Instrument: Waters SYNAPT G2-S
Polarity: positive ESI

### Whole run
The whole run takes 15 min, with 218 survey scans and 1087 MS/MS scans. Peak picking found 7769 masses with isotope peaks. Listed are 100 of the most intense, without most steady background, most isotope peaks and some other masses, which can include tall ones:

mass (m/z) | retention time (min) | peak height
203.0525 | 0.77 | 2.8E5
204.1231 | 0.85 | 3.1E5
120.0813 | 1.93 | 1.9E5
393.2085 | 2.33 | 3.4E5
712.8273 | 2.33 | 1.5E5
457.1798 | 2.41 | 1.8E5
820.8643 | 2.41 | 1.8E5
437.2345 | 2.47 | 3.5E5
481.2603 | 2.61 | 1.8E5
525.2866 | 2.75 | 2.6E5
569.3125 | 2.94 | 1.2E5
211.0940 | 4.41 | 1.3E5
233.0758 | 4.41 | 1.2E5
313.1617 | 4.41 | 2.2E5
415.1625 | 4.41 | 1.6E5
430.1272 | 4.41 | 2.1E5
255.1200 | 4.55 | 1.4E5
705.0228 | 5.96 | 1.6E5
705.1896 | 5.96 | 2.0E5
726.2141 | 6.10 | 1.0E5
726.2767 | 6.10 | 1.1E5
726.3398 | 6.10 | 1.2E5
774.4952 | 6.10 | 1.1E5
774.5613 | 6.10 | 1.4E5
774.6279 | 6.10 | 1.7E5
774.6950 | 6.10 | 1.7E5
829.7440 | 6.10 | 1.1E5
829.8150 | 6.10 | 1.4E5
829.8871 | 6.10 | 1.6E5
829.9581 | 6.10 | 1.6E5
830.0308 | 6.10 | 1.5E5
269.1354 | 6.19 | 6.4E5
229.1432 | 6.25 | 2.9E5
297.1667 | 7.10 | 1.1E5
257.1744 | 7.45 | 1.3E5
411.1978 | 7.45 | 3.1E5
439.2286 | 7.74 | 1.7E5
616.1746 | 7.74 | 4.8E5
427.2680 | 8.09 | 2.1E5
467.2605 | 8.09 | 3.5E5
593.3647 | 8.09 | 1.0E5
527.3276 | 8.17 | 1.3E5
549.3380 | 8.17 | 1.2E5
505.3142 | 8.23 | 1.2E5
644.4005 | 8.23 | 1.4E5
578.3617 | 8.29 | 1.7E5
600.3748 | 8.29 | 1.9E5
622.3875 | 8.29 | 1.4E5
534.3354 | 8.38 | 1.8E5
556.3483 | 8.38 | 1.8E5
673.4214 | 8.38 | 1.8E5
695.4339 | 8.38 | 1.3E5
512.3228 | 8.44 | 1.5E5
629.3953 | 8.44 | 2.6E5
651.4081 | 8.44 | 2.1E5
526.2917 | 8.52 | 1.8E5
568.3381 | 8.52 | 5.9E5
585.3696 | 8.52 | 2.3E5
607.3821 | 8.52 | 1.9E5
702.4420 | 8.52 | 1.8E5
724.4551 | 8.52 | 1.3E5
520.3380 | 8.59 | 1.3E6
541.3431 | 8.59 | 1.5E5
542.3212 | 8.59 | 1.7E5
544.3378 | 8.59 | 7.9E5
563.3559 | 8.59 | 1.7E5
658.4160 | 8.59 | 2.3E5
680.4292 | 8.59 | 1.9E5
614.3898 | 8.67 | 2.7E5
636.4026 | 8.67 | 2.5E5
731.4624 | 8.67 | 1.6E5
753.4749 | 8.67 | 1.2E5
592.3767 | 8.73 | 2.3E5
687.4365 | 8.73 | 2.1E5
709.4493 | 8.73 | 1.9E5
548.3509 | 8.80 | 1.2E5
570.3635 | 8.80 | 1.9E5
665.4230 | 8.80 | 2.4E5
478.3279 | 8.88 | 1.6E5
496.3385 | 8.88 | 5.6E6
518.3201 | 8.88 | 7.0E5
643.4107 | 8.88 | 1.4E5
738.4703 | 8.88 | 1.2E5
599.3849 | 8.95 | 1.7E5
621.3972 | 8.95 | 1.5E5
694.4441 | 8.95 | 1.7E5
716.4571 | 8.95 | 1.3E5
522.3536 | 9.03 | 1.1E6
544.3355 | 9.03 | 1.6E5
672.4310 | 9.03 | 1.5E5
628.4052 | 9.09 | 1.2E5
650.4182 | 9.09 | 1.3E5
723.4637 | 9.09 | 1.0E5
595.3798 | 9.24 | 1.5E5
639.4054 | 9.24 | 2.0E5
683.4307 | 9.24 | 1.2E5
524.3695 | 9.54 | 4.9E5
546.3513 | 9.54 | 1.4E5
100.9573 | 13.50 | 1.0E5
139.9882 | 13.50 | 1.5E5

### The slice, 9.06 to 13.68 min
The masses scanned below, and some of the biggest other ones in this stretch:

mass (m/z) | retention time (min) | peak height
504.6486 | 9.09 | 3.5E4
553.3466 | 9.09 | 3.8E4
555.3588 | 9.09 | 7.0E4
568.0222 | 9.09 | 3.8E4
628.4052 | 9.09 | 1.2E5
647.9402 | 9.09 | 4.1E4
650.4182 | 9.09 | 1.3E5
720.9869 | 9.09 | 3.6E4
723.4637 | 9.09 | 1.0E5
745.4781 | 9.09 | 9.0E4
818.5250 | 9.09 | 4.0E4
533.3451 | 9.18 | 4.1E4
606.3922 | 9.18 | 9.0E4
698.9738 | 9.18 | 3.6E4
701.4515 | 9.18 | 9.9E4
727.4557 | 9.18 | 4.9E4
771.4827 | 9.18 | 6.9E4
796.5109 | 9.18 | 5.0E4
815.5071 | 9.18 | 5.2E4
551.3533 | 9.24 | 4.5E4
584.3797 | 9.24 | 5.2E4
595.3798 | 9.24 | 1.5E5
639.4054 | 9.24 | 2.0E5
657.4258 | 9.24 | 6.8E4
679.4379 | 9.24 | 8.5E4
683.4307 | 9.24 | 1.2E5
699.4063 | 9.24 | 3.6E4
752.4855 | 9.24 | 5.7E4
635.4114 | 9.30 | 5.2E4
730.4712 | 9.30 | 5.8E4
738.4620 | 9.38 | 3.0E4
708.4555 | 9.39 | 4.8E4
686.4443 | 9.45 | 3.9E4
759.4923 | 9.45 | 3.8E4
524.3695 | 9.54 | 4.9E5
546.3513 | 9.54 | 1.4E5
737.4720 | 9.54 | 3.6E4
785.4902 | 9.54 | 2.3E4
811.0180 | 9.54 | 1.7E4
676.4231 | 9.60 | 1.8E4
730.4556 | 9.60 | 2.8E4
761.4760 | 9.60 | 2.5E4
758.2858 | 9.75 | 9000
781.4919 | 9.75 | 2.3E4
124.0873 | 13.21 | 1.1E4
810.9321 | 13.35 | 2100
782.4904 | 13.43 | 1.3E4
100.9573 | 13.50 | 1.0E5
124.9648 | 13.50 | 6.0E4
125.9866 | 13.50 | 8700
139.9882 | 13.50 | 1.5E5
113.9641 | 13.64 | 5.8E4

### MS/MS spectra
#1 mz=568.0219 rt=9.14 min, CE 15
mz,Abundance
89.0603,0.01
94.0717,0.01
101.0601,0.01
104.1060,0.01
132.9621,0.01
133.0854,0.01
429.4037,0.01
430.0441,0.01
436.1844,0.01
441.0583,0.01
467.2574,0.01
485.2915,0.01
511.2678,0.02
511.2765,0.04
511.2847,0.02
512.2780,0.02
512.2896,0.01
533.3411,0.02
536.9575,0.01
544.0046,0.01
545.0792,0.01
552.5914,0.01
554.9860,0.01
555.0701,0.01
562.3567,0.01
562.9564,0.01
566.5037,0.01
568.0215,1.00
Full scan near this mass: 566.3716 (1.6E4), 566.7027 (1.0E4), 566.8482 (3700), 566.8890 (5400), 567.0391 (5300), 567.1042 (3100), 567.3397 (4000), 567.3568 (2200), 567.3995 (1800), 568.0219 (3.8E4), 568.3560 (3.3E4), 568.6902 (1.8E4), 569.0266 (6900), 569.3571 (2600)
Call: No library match. No confident formula. The spectrum may be mixed.

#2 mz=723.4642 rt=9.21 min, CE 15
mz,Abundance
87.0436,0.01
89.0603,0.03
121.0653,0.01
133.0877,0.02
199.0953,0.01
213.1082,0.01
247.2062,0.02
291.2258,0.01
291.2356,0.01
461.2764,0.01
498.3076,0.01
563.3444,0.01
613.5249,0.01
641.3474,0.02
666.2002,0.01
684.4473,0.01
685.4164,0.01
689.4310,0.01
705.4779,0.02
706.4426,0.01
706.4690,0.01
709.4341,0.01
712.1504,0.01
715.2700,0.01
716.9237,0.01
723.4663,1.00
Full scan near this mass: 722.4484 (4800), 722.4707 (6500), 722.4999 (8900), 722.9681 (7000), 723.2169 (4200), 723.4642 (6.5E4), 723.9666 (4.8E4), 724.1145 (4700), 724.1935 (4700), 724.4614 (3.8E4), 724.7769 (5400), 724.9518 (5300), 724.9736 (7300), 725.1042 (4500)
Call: Reads as multiply charged ion. Another ion of the same compound would help confirm this. The spectrum may be mixed.

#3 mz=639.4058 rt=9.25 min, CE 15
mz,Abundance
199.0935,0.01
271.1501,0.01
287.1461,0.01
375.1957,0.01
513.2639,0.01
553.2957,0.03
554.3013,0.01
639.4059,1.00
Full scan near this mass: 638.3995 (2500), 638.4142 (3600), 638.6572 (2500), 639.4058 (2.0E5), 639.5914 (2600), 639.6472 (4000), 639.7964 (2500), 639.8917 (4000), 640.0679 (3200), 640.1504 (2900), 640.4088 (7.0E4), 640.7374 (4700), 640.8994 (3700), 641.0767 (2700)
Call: Tentative composition C33H60NaO10+.

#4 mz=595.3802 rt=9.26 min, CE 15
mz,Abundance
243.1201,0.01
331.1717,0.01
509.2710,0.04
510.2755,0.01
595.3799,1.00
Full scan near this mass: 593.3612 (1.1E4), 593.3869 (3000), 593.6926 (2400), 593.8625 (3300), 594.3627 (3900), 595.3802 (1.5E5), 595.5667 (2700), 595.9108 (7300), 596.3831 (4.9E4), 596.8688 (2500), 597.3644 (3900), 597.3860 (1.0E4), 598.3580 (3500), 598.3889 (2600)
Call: Tentative composition C31H56NaO9+.
Ranked candidates for C31H56O9 [M+Na]+:
- CCCCCCC(C)(C)c1ccc(OCCOCCOCCOCCOCCOCCOCCOCCO)cc1 6%
- COCCOCCOCCOCCOCCOCCOCCOCCOc1ccc(C(C)(C)CC(C)(C)C)cc1 (in silico) 4%
- none of these 90%

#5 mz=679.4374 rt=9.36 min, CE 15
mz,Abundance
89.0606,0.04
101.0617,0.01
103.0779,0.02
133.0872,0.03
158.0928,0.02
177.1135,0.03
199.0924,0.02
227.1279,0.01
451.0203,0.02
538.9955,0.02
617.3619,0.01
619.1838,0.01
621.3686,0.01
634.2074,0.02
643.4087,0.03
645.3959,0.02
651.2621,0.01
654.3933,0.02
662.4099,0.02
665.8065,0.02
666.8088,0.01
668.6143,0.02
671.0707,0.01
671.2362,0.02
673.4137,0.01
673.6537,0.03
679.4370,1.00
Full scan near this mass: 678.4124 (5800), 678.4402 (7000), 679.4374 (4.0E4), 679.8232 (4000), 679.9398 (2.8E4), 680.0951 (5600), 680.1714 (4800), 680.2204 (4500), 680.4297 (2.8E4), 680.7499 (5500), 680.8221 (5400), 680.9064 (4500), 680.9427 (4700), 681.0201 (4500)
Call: Tentative composition C36H64NaO10+. The call may need more than this one scan. The spectrum may be mixed.

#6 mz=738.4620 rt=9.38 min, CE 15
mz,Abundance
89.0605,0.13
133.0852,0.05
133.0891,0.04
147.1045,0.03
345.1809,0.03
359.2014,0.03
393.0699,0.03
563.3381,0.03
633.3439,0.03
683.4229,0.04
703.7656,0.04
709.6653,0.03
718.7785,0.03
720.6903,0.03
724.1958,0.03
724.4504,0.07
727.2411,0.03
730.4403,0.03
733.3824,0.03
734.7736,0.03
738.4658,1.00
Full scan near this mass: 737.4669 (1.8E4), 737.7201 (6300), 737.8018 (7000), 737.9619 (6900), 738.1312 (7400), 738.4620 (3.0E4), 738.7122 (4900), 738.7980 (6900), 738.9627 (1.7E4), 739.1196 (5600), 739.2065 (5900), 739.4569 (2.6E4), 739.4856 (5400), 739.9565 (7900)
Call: Reads as multiply charged ion. Another ion of the same compound would help confirm this. The spectrum may be mixed.

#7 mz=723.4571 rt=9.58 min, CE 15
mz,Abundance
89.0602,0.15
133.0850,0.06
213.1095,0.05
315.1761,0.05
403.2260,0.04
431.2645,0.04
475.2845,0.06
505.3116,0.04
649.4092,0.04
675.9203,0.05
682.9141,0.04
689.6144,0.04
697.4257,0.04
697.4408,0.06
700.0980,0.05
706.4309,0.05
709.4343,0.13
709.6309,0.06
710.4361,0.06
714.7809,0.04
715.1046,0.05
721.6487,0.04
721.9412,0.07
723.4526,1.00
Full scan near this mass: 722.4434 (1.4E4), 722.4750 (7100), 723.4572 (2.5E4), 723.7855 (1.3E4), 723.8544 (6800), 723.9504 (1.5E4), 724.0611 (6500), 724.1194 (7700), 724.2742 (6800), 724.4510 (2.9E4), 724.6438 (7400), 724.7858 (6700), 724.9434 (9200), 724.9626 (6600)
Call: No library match. No confident formula. Precursor loses NH3 to 706.4309. The spectrum may be mixed.

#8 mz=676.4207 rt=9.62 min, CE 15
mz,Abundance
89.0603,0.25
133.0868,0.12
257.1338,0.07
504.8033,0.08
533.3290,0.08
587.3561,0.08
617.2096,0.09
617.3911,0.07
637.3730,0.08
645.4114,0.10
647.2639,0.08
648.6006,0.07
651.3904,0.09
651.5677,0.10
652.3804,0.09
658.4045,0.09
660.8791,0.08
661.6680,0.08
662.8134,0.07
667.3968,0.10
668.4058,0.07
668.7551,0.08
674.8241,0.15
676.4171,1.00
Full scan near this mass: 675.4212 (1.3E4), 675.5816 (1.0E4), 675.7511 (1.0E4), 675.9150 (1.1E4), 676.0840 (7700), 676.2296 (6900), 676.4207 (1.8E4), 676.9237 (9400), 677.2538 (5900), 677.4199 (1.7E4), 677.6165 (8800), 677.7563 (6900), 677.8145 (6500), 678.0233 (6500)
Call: Reads as multiply charged ion. Another ion of the same compound would help confirm this. The spectrum may be mixed.

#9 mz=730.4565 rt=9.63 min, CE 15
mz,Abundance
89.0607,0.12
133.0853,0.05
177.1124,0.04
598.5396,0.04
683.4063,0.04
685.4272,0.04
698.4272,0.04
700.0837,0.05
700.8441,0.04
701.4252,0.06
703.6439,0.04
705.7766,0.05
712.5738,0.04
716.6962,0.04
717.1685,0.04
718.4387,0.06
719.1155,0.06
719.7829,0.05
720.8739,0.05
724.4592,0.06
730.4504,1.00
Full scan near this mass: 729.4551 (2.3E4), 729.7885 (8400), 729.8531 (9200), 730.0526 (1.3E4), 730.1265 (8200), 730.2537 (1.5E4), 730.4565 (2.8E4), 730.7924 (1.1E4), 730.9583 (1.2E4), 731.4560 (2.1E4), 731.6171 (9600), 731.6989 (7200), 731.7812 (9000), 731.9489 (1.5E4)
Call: Reads as multiply charged ion. Another ion of the same compound would help confirm this. The spectrum may be mixed.

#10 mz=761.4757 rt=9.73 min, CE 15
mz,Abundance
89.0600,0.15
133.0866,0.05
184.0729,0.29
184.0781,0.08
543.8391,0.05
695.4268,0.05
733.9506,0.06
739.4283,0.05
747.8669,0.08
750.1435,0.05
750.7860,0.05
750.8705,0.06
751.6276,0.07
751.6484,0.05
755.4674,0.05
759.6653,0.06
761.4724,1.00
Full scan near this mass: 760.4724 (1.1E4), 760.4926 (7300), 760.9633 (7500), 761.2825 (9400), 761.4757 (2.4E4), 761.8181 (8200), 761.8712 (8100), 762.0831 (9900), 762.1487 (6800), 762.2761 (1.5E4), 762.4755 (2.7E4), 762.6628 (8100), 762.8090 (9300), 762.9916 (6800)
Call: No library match. No confident formula. The spectrum may be mixed.

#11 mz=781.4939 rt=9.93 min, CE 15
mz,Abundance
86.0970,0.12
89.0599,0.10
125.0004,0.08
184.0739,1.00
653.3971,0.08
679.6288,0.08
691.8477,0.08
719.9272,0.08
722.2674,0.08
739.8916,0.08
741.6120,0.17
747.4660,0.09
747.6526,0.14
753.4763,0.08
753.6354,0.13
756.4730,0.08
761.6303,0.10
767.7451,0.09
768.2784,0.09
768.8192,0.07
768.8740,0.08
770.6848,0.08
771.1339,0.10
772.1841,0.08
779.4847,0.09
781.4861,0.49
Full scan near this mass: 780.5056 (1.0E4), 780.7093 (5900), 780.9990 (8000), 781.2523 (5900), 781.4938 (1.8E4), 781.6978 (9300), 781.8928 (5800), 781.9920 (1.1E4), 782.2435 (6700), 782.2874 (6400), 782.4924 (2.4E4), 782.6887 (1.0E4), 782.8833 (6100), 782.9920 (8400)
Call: Reads as multiply charged ion. Another ion of the same compound would help confirm this. The spectrum may be mixed.

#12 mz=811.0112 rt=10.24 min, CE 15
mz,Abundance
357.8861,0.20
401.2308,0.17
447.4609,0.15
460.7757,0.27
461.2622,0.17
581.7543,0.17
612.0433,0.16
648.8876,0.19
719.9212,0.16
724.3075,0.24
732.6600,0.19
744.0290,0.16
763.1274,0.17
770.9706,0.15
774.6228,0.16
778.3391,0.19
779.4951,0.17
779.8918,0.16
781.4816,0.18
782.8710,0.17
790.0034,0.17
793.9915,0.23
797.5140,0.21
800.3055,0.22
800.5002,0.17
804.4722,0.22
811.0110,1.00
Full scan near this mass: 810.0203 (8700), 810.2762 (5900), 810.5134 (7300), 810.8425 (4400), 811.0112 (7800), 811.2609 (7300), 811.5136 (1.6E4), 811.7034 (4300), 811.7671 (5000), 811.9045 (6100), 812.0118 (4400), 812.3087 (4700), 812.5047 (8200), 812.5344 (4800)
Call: Reads as multiply charged ion. Another ion of the same compound would help confirm this. The spectrum may be mixed.

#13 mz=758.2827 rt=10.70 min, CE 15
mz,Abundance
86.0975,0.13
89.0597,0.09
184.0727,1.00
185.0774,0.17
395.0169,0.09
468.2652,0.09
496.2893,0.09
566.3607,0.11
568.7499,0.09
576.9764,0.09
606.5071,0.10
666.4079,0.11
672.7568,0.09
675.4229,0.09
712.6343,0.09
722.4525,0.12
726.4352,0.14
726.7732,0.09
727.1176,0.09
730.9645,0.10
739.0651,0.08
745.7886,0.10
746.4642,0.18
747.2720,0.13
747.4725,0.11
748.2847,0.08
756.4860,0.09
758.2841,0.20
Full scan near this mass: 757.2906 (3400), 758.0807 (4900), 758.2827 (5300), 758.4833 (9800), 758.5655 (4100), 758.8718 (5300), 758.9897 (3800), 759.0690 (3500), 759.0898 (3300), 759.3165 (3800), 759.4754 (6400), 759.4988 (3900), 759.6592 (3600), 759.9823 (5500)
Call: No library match. No confident formula. The spectrum may be mixed.

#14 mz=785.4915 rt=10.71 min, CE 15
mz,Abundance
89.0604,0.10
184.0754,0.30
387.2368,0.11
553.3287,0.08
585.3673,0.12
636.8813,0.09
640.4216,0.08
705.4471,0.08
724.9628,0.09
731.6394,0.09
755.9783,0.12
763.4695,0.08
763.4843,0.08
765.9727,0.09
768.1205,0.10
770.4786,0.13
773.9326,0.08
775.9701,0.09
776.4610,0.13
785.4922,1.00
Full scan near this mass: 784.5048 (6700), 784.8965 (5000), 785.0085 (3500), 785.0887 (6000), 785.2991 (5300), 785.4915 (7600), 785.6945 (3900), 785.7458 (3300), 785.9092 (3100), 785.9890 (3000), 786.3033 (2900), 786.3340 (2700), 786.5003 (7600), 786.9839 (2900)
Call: Tentative composition C45H71NO8P+. What was isolated is the M+1 isotope of that ion. The spectrum may be mixed.

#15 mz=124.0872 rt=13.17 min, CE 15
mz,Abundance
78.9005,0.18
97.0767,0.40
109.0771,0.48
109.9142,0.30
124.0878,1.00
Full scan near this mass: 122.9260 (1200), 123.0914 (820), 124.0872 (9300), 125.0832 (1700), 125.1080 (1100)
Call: Ion formula C6H10N3+; adduct and structure open. A better scan would help confirm this.

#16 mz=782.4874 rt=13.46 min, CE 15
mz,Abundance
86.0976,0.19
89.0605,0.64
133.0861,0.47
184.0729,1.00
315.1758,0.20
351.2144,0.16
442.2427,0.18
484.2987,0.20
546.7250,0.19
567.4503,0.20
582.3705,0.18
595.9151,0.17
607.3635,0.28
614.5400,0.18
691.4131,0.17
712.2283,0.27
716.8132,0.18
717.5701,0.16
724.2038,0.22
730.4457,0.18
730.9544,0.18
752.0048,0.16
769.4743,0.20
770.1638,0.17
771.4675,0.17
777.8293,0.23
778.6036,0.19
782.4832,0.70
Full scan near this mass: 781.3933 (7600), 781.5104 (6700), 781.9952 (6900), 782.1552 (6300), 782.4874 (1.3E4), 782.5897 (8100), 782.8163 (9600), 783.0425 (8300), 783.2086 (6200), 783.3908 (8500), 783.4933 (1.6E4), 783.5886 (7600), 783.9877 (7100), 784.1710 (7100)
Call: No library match. No confident formula. The spectrum may be mixed.

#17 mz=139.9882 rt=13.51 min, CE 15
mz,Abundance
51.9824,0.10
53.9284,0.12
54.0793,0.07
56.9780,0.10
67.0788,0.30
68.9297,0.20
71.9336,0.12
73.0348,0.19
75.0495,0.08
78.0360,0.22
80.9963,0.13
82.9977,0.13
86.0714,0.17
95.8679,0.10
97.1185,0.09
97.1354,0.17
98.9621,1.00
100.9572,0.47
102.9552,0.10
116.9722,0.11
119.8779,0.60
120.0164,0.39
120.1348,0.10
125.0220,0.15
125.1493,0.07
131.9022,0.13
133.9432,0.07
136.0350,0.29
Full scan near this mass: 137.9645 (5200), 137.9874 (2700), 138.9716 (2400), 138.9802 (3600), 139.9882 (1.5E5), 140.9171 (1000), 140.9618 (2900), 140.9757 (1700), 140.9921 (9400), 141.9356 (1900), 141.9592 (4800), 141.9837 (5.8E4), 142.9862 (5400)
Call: Reads as inorganic or metal-containing ion. A better scan would help confirm this.

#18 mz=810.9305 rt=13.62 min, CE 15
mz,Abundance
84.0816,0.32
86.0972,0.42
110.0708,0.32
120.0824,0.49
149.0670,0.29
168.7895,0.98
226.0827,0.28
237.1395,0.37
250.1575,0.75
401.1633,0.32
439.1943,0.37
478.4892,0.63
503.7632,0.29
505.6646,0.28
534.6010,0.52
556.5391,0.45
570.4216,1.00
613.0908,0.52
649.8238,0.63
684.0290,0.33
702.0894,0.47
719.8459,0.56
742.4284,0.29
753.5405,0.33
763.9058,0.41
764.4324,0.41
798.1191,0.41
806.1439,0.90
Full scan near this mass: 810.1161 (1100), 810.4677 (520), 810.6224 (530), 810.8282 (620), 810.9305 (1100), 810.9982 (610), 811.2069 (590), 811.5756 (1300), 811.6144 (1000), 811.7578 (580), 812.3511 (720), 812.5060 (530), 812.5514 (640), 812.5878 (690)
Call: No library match. No confident formula. The spectrum may be mixed.

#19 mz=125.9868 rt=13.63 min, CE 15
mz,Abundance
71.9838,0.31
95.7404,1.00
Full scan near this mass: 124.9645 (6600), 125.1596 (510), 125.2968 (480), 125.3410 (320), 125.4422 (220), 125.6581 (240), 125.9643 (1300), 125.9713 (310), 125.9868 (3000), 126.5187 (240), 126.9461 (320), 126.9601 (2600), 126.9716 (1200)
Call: Reads as inorganic or metal-containing ion. A better scan would help confirm this. The spectrum may be mixed.

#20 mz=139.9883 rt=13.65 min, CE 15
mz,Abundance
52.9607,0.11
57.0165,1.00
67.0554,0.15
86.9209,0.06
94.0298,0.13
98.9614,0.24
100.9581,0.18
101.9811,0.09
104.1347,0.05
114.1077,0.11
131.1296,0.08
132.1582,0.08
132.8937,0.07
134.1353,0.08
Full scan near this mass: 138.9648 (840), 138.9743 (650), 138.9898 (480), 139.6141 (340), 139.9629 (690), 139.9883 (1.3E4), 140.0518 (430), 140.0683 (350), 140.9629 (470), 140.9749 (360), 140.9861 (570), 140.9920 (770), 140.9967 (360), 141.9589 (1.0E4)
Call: Reads as inorganic or metal-containing ion. A better scan would help confirm this.

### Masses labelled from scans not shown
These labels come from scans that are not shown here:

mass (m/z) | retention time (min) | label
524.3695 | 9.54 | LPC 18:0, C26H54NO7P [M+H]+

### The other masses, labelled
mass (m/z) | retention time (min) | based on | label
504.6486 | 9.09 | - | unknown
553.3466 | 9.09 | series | probably an ethoxylated polymer, in a series with steps of C2H4O
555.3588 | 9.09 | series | probably an ethoxylated polymer, in a series with steps of C2H4O
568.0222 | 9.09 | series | probably an ethoxylated polymer, in a series with steps of C2H4O
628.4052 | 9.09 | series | probably an ethoxylated polymer, in a series with steps of C2H4O
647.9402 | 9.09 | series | probably an ethoxylated polymer, in a series with steps of C2H4O
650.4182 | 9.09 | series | probably an ethoxylated polymer, in a series with steps of C2H4O
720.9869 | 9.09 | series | probably an ethoxylated polymer, in a series with steps of C2H4O
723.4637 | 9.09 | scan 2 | probably a multiply charged ion, in a PEG-type series, so probably a contaminant
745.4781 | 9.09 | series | probably an ethoxylated polymer, in a series with steps of C2H4O
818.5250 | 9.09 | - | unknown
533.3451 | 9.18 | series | probably an ethoxylated polymer, in a series with steps of C2H4O
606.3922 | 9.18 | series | probably an ethoxylated polymer, in a series with steps of C2H4O
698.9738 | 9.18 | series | probably an ethoxylated polymer, in a series with steps of C2H4O
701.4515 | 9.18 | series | probably an ethoxylated polymer, in a series with steps of C2H4O
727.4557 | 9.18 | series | probably an ethoxylated polymer, in a series with steps of C2H4O
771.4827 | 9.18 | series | probably an ethoxylated polymer, in a series with steps of C2H4O
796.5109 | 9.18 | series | probably an ethoxylated polymer, in a series with steps of C2H4O
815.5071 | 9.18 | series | probably an ethoxylated polymer, in a series with steps of C2H4O
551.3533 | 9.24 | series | probably an ethoxylated polymer, in a series with steps of C2H4O
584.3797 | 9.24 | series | probably an ethoxylated polymer, in a series with steps of C2H4O
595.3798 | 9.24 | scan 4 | tentatively C31H56NaO9+, in a PEG-type series, so probably a contaminant
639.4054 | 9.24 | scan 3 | tentatively C33H60NaO10+, in a PEG-type series, so probably a contaminant
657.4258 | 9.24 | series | probably an ethoxylated polymer, in a series with steps of C2H4O
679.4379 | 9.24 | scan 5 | tentatively C36H64NaO10+ (the spectrum may be mixed), in a PEG-type series, so probably a contaminant
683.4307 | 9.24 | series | probably an ethoxylated polymer, in a series with steps of C2H4O
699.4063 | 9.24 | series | probably an ethoxylated polymer, in a series with steps of C2H4O
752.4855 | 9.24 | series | probably an ethoxylated polymer, in a series with steps of C2H4O
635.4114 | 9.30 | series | probably an ethoxylated polymer, in a series with steps of C2H4O
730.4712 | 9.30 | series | probably an ethoxylated polymer, in a series with steps of C2H4O
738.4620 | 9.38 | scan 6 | probably a multiply charged ion
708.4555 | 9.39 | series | probably an ethoxylated polymer, in a series with steps of C2H4O
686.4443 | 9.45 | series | probably an ethoxylated polymer, in a series with steps of C2H4O
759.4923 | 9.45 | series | probably an ethoxylated polymer, in a series with steps of C2H4O
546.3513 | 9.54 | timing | probably [M+Na]+ of the molecule that gives 524.3695 (LPC 18:0)
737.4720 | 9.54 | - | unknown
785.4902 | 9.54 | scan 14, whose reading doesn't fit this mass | unknown
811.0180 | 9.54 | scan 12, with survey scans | probably an isotope peak of 810.5186
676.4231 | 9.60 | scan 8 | probably a multiply charged ion
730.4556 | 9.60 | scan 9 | probably a multiply charged ion
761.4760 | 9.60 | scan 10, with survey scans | probably an isotope peak of 759.4776
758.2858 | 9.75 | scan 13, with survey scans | probably an isotope peak of 757.9636
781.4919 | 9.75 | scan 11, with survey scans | probably an isotope peak of 779.4886
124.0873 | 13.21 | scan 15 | probably C6H10N3+
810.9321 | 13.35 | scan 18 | unknown
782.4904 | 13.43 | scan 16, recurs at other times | unknown (perhaps background, or a peak's tail)
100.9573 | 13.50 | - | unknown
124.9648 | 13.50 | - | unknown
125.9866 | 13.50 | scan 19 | probably an inorganic or metal-containing ion
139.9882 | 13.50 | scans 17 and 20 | probably an inorganic or metal-containing ion
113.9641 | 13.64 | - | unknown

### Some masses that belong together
- At 9.54 min, 2 masses probably come from one molecule, LPC 18:0 (C26H54NO7P): 524.3695 [M+H]+ and 546.3513 [M+Na]+.